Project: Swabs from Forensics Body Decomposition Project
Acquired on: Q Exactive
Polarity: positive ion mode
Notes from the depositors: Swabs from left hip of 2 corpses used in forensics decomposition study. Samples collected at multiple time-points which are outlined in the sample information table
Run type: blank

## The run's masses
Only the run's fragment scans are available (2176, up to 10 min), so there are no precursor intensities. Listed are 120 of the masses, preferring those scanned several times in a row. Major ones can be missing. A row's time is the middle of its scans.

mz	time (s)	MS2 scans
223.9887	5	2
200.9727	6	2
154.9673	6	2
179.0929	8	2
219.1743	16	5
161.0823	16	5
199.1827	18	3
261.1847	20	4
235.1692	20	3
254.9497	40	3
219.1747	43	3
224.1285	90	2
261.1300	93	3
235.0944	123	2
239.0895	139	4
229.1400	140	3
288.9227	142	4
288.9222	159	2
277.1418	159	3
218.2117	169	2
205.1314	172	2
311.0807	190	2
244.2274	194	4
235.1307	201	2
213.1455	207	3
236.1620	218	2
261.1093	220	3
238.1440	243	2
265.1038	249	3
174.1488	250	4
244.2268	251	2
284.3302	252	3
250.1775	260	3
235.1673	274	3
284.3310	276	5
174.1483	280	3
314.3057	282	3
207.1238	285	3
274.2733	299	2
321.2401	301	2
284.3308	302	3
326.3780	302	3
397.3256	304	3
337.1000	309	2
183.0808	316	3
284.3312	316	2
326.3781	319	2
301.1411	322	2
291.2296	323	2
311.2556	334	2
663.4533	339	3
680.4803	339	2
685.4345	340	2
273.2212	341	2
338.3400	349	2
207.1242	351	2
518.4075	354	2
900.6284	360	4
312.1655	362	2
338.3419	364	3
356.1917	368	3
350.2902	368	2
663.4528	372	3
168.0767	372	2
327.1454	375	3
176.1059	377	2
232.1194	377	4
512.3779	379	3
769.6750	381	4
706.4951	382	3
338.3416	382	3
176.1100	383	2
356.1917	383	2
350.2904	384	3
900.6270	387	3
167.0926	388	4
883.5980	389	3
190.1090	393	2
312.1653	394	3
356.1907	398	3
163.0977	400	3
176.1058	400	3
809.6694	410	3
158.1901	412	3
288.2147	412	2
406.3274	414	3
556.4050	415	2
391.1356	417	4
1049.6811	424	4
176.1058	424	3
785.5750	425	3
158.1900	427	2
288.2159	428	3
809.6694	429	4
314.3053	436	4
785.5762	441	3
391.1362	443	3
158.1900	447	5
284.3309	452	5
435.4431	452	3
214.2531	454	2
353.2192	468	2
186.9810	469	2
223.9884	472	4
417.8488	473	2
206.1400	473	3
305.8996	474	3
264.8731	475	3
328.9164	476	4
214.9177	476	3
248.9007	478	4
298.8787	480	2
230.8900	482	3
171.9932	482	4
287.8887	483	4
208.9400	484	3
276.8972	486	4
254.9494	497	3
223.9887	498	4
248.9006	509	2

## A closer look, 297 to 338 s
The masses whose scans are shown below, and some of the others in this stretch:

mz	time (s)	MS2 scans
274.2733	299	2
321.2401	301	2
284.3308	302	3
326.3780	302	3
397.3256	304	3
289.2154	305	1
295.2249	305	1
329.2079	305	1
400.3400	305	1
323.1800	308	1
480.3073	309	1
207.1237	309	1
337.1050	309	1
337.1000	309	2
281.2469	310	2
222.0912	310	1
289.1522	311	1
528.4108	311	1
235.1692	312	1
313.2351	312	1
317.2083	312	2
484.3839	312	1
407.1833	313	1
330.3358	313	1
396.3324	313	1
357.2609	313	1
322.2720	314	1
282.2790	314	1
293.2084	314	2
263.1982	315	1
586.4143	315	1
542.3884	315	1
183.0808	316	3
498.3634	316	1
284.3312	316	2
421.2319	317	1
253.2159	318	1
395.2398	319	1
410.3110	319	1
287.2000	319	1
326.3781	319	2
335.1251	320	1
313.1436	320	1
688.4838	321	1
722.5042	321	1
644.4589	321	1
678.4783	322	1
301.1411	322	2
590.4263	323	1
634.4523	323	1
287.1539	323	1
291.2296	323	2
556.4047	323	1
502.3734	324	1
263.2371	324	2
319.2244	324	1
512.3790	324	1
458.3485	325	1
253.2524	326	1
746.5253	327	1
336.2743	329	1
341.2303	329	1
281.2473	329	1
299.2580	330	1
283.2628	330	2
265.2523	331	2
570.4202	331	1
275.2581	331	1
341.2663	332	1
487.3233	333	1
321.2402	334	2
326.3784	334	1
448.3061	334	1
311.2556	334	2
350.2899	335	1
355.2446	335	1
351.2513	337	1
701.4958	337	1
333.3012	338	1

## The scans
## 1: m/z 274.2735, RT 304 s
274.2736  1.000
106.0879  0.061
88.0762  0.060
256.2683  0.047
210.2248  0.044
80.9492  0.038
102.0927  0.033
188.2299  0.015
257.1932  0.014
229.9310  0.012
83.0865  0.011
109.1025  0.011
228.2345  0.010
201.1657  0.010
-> The ion is C16H36NO2+.

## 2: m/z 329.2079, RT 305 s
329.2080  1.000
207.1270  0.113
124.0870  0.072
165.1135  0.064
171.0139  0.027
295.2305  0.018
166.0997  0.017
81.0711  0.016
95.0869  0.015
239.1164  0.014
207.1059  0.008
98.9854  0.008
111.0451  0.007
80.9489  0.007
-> Small ions: 124.0870 C6H10N3+, 111.0451 C6H7O2+.

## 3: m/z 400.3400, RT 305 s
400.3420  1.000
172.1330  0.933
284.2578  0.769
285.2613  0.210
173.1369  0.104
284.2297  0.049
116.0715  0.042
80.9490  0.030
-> Candidate ion formulas, none certain: C23H46NO4+ 0.42.

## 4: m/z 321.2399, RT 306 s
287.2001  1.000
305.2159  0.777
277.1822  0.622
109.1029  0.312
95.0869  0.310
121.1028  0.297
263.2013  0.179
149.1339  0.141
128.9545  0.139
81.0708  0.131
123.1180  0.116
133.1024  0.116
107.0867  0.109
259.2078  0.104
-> Small ions: 81.0708 C6H9+.

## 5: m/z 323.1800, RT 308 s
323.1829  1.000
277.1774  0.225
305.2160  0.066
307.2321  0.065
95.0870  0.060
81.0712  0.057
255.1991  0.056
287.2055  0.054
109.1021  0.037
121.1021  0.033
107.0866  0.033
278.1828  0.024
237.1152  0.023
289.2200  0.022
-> Candidate ion formulas, none certain: C13H27N2O7+ 0.18. Small ions: 121.1021 C9H13+, 109.1021 C8H13+, 107.0866 C8H11+.

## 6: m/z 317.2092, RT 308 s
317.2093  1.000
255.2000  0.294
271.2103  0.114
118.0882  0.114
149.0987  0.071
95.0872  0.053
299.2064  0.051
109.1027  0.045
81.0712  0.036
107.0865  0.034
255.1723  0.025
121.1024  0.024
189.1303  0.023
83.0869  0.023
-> The ion is C18H30NaO3+. Another ion of the same compound would help confirm this.

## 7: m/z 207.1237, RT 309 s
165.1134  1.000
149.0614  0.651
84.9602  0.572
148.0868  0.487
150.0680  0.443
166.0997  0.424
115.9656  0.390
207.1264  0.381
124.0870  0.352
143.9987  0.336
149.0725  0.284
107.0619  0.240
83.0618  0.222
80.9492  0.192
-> Ion formula probably C10H15N4O+. The call may need more than this one scan. Much of the strong signal is not assigned to this ion.

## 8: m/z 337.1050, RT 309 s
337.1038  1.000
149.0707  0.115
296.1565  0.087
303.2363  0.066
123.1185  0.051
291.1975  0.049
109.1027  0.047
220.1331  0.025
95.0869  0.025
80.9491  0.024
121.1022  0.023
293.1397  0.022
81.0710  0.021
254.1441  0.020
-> Ion formula probably C18H18NaO5+. The call may need more than this one scan.

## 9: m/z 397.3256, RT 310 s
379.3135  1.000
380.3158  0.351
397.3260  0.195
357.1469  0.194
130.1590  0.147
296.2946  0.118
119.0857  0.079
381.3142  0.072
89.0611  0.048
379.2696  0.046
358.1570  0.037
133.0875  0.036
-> Small ions: 130.1590 C8H20N+, 119.0857 C9H11+.

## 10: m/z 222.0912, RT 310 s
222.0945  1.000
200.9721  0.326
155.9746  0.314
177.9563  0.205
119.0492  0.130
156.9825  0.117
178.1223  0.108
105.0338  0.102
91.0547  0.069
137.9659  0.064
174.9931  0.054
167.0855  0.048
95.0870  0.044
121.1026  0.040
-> Likely iron adduct ion: FeC8H22O3+.

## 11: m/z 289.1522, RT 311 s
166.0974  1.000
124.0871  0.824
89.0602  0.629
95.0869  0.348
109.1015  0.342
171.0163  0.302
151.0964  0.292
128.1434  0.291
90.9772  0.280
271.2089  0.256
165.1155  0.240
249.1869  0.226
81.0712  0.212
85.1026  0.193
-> Small ions: 166.0974 C8H12N3O+, 128.1434 C8H18N+, 124.0871 C6H10N3+, 109.1015 C8H13+, 89.0602 C4H9O2+. Commonly read as 89.0602 (polyethylene glycol unit), though other structures fit.

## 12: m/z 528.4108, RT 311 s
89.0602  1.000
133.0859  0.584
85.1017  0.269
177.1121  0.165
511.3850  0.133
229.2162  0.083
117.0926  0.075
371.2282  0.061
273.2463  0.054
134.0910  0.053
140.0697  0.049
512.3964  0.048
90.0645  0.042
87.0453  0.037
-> Tentatively CCCCCCCCCCOCCOCCOCCOCCOCCOCCOCCOCCO or a related isomer (C26H54O9, [M+NH4]+). Class: Organooxygen compounds.
Peak formulas, by exact mass:
- 511.3850 C26H55O9+ (NH3 lost)
- 371.2282 C16H35O9+
- 229.2162 C14H29O2+
- 177.1121 C8H17O4+
- 133.0859 C6H13O3+
- 89.0602 C4H9O2+
- 85.1017 C6H13+

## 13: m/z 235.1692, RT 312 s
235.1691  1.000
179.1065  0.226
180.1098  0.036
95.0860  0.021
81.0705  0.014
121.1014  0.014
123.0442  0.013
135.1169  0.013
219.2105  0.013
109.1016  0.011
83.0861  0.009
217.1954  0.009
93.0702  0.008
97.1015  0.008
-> [M+H]+ of C15H22O2, probably 3,5-Ditert-butyl-4-hydroxybenzaldehyde, CC(C)(C)c1cc(C=O)cc(C(C)(C)C)c1O.
Ranked candidates for C15H22O2 [M+H]+:
- 0.87 3,5-Ditert-butyl-4-hydroxybenzaldehyde, CC(C)(C)c1cc(C=O)cc(C(C)(C)C)c1O
- 0.05 3,5-Di-tert-butylsalicylaldehyde, CC(C)(C)c1cc(C=O)c(O)c(C(C)(C)C)c1
- 0.08 something else
Peak formulas, by exact mass:
- 235.1691 C15H23O2+ precursor
- 179.1065 C11H15O2+ from *c1cc(C=O)cc(C(C)(C)C)c1O
- 135.1169 C10H15+
- 123.0442 C7H7O2+
- 121.1014 C9H13+
- 109.1016 C8H13+
- 95.0860 C7H11+
- 83.0861 C6H11+
- 81.0705 C6H9+

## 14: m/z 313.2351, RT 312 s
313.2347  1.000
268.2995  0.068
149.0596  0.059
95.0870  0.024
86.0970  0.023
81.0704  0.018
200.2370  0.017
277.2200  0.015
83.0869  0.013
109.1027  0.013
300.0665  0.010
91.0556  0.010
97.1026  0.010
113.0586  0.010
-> Small ions: 86.0970 C5H12N+, 81.0704 C6H9+. Commonly read as 86.0970 (leucine or isoleucine immonium), though other structures fit.

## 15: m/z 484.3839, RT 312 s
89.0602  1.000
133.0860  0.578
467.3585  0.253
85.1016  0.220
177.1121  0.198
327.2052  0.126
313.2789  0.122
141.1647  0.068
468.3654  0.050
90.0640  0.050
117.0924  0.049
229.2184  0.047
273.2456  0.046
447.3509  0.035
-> Tentatively CCCCCCCCCCOCCOCCOCCOCCOCCOCCOCCO or a related isomer (C24H50O8, [M+NH4]+). Class: Organooxygen compounds.
Peak formulas, by exact mass:
- 467.3585 C24H51O8+ (NH3 lost)
- 177.1121 C8H17O4+
- 141.1647 C10H21+
- 133.0860 C6H13O3+
- 89.0602 C4H9O2+
- 85.1016 C6H13+

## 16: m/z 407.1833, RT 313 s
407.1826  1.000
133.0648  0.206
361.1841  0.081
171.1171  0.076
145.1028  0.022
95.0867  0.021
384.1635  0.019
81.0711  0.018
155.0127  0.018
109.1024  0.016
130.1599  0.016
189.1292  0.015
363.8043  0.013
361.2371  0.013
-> Small ions: 171.1171 C13H15+, 130.1599 C8H20N+.

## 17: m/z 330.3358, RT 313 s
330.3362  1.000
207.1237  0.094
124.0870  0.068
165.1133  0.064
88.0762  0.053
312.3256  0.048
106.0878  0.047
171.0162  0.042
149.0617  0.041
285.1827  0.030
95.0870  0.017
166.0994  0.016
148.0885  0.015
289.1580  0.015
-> The ion is C20H44NO2+. This scan alone may not settle the call.

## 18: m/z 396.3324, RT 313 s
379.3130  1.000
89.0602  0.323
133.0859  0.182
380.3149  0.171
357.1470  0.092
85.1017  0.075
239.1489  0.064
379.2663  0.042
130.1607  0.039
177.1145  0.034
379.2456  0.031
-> The ion is C20H46NO6+. This scan alone may not settle the call. Much of the strong signal is not assigned to this ion.

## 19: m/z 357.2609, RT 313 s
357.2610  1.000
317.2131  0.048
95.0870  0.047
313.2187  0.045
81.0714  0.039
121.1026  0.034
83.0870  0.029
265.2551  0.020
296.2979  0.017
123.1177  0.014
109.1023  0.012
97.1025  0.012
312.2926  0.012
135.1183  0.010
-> Ion formula probably C18H38NaO5+. Another ion of the same compound would help confirm this.

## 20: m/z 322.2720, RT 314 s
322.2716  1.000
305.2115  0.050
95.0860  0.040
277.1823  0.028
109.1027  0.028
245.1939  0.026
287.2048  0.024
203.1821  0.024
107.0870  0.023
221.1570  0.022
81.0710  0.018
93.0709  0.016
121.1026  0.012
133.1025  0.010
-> Small ions: 95.0860 C7H11+, 93.0709 C7H9+.

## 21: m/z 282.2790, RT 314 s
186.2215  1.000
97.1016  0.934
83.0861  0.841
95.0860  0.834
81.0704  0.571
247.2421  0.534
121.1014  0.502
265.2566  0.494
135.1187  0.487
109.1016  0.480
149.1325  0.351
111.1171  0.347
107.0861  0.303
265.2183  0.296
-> Precursor loses H2O + NH3 to 247.2421. Small ions: 111.1171 C8H15+, 109.1016 C8H13+, 97.1016 C7H13+, 95.0860 C7H11+, 83.0861 C6H11+, 81.0704 C6H9+.

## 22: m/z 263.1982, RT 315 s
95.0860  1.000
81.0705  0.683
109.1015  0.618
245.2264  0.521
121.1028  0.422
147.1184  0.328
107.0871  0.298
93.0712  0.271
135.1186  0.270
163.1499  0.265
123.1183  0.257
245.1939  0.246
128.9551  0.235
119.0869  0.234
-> Small ions: 109.1015 C8H13+, 95.0860 C7H11+, 81.0705 C6H9+.

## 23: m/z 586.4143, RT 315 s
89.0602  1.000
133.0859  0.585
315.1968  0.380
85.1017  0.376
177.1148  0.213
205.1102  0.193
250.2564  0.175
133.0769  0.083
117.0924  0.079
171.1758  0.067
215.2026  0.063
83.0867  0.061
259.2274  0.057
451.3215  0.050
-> Ion formula probably C28H60NO11+. Class: Carboxylic acids and derivatives.
Peak formulas, by exact mass:
- 315.1968 C20H27O3+
- 259.2274 C15H31O3+
- 205.1102 C12H15NO2+•
- 177.1148 C11H15NO+•
- 171.1758 C11H23O+
- 133.0859 C6H13O3+
- 89.0602 C4H9O2+
- 85.1017 C6H13+
- 83.0867 C6H11+

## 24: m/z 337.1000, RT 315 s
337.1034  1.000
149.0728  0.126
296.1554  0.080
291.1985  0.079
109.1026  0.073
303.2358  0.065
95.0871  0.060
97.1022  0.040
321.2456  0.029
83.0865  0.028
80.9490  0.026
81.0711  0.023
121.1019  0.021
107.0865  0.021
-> Small ions: 121.1019 C9H13+, 107.0865 C8H11+, 97.1022 C7H13+, 83.0865 C6H11+.

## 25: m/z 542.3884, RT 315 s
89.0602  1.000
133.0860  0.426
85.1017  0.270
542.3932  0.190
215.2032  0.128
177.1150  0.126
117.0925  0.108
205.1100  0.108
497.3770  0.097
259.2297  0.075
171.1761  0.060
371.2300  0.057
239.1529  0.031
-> Ion formula probably C26H56NO10+. The call may need more than this one scan.
Ranked candidates for C26H52O10 [M+NH4]+:
- 0.07 CC(=O)OCC(C)OCC(C)OCC(C)OCC(C)OCC(C)OCC(C)OCC(C)OCC(C)O (in silico)
- 0.04 CC(=O)OCCCOCCCOCCCOCCCOCCCOCCCOCCCOCCCO
- 0.89 something else
Peak formulas, by exact mass:
- 542.3932 C26H56NO10+ precursor
- 371.2300 C16H35O9+
- 205.1100 C12H15NO2+•
- 177.1150 C11H15NO+•
- 133.0860 C6H13O3+
- 89.0602 C4H9O2+
- 85.1017 C6H13+

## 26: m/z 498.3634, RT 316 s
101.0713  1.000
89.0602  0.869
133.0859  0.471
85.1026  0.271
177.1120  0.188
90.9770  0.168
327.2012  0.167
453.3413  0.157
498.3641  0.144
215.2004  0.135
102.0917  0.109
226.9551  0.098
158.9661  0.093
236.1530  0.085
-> Small ions: 102.0917 C5H12NO+, 101.0713 C4H9N2O+, 89.0602 C4H9O2+. Commonly read as 89.0602 (polyethylene glycol unit), though other structures fit.

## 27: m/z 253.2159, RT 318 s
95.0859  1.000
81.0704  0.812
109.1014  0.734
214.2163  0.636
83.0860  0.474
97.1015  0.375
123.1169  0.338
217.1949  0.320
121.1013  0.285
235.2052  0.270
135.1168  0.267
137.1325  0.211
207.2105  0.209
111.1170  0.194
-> The ion is C16H29O2+. Class: Fatty Acyls.
Peak formulas, by exact mass:
- 235.2052 C16H27O+ (H2O lost)
- 217.1949 C16H25+ (2 H2O lost)
- 207.2105 C15H27+ (CH2O2 lost)
- 137.1325 C10H17+
- 135.1168 C10H15+
- 123.1169 C9H15+
- 121.1013 C9H13+
- 111.1170 C8H15+
- 109.1014 C8H13+
- 97.1015 C7H13+
- 95.0859 C7H11+
- 83.0860 C6H11+
- 81.0704 C6H9+

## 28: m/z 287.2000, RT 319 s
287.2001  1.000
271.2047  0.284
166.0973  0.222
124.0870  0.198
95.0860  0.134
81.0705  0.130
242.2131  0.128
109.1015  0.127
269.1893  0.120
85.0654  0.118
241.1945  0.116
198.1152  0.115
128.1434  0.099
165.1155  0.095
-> Precursor loses H2O to 269.1893, CH2O2 to 241.1945. Small ions: 128.1434 C8H18N+, 124.0870 C6H10N3+, 109.1015 C8H13+, 95.0860 C7H11+, 85.0654 C5H9O+, 81.0705 C6H9+.

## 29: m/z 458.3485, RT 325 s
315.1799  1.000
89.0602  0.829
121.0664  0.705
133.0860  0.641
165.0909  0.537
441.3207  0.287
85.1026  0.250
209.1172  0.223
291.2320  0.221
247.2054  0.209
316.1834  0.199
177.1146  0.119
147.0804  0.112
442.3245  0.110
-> Likely formula C25H44O6 ([M+NH4]+, ion C25H48NO6+). Class: Benzene and substituted derivatives.
Ranked candidates for C25H44O6 [M+NH4]+:
- 0.28 CCCCCCC(C)(C)c1ccc(OCCOCCOCCOCCOCCO)cc1
- 0.14 CCCCCCCCCc1ccc(OCCOCCOCCOCCOCCO)cc1
- 0.58 something else
Peak formulas, by exact mass:
- 441.3207 C25H45O6+ (NH3 lost)
- 315.1799 C16H27O6+
- 247.2054 C17H27O+
- 209.1172 C12H17O3+
- 165.0909 C10H13O2+
- 147.0804 C10H11O+

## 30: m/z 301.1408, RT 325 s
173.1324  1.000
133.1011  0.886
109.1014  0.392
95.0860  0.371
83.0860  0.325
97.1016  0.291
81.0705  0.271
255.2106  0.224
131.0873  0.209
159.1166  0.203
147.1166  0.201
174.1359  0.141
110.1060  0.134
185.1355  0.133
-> Small ions: 173.1324 C13H17+, 159.1166 C12H15+, 147.1166 C11H15+, 133.1011 C10H13+, 109.1014 C8H13+, 97.1016 C7H13+, 95.0860 C7H11+, 83.0860 C6H11+, 81.0705 C6H9+.

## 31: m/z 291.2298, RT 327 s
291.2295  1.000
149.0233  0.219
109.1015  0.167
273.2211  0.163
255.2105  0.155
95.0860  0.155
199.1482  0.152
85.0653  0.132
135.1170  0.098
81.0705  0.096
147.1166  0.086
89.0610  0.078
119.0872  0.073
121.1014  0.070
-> Precursor loses H2O to 273.2211, 2 H2O to 255.2105. Small ions: 147.1166 C11H15+, 109.1015 C8H13+, 95.0860 C7H11+, 85.0653 C5H9O+, 81.0705 C6H9+.

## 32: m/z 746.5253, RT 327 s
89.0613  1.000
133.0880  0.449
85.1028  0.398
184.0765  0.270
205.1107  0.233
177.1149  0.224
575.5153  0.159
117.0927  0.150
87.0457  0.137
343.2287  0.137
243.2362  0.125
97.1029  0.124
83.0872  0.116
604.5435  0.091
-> Ion formula probably C36H76NO14+. The call may need more than this one scan. Much of the strong signal is not assigned to this ion.

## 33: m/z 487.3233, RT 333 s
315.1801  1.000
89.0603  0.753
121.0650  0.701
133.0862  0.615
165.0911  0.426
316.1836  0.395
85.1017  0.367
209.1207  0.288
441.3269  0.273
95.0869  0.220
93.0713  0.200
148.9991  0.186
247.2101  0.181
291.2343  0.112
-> Likely formula C24H48O8 ([M+Na]+, ion C24H48NaO8+). Class: Carboxylic acids and derivatives. Another ion of the same compound would help confirm this.
Peak formulas, by exact mass:
- 315.1801 C14H28NaO6+
- 165.0911 C10H13O2+
- 133.0862 C6H13O3+
- 121.0650 C8H9O+
- 89.0603 C4H9O2+
- 85.1017 C6H13+

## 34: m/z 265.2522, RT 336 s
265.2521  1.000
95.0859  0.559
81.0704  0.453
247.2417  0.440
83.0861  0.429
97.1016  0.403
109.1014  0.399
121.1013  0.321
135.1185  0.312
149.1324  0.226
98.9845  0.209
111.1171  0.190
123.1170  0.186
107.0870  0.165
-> The ion is C18H33O+.
Peak formulas, by exact mass:
- 265.2521 C18H33O+ precursor
- 247.2417 C18H31+ (H2O lost)
- 149.1324 C11H17+
- 123.1170 C9H15+
- 121.1013 C9H13+
- 111.1171 C8H15+
- 109.1014 C8H13+
- 97.1016 C7H13+
- 95.0859 C7H11+
- 83.0861 C6H11+
- 81.0704 C6H9+

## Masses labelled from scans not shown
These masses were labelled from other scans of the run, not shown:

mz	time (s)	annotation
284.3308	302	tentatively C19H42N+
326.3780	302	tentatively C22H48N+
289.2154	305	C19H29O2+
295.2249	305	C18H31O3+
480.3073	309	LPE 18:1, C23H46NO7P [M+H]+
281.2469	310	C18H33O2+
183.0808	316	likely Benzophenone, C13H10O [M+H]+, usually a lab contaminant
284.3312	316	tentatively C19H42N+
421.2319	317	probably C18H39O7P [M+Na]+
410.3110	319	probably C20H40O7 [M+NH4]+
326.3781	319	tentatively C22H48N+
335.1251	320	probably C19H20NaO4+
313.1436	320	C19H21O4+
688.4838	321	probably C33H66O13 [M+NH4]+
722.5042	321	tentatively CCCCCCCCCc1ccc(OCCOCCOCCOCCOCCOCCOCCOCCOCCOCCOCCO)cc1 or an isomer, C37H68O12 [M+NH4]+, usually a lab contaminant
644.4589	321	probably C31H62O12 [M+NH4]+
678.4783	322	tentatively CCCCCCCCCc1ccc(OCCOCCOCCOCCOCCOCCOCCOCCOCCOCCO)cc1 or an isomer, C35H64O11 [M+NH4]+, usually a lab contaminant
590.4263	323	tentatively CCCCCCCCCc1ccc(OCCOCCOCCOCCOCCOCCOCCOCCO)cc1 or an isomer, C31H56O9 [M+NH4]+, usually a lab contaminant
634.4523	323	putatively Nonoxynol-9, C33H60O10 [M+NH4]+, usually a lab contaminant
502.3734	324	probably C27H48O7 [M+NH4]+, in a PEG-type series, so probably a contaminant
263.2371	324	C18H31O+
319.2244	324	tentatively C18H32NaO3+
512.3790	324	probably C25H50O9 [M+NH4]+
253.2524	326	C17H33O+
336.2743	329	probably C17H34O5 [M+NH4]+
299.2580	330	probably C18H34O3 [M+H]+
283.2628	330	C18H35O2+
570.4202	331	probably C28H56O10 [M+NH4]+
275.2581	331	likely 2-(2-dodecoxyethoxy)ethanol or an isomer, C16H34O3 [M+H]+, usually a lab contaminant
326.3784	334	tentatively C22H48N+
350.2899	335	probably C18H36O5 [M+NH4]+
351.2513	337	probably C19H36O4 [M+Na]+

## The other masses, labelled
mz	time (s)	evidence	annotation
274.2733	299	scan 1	probably C16H36NO2+
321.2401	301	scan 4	no label
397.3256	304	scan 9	no label
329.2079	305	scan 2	no label
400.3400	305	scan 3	no label
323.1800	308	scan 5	no label
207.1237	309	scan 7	tentatively C10H15N4O+ (the spectrum may be mixed)
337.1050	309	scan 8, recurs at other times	tentatively C18H18NaO5+ (perhaps background, or a peak's tail)
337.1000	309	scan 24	no label
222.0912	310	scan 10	probably an iron adduct ion
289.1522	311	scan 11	no label
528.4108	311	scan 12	tentatively CCCCCCCCCCOCCOCCOCCOCCOCCOCCOCCOCCO or an isomer, C26H54O9 [M+NH4]+, usually a lab contaminant
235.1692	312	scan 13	likely 3,5-Ditert-butyl-4-hydroxybenzaldehyde, C15H22O2 [M+H]+, usually a lab contaminant
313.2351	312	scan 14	no label
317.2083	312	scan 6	probably C18H30NaO3+
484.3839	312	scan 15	tentatively CCCCCCCCCCOCCOCCOCCOCCOCCOCCOCCO or an isomer, C24H50O8 [M+NH4]+, usually a lab contaminant
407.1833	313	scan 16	no label
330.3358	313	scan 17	probably C20H44NO2+
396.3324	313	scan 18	probably C20H46NO6+ (the spectrum may be mixed)
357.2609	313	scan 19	tentatively C18H38NaO5+
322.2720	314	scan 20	no label
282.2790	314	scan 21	no label
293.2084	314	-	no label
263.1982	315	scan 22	no label
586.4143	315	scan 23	tentatively C28H60NO11+
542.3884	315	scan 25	tentatively C26H56NO10+
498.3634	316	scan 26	no label
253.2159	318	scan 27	C16H29O2+
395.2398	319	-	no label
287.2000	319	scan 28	no label
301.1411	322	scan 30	no label
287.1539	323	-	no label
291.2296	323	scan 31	no label
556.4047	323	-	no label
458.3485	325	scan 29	probably C25H44O6 [M+NH4]+, in a PEG-type series, so probably a contaminant
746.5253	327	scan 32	tentatively C36H76NO14+ (the spectrum may be mixed)
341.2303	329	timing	probably [M+Na]+ of the molecule that gives 336.2743 (C17H34O5)
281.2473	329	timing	probably [M+H-H2O]+ of the molecule that gives 299.2580 (C18H34O3)
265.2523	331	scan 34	C18H33O+
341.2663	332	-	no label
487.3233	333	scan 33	probably C24H48O8 [M+Na]+
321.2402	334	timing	probably [M+Na]+ of the molecule that gives 299.2580 (C18H34O3)
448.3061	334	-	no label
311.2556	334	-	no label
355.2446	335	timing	probably [M+Na]+ of the molecule that gives 350.2899 (C18H36O5)
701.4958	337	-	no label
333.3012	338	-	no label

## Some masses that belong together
- At 329 s, 2 masses probably come from one molecule, C17H34O5: 336.2743 [M+NH4]+ and 341.2303 [M+Na]+.
- At 330 s, 3 masses probably come from one molecule, C18H34O3: 299.2580 [M+H]+, 321.2402 [M+Na]+ and 281.2473 [M+H-H2O]+.
- At 335 s, 2 masses probably come from one molecule, C18H36O5: 350.2899 [M+NH4]+ and 355.2446 [M+Na]+.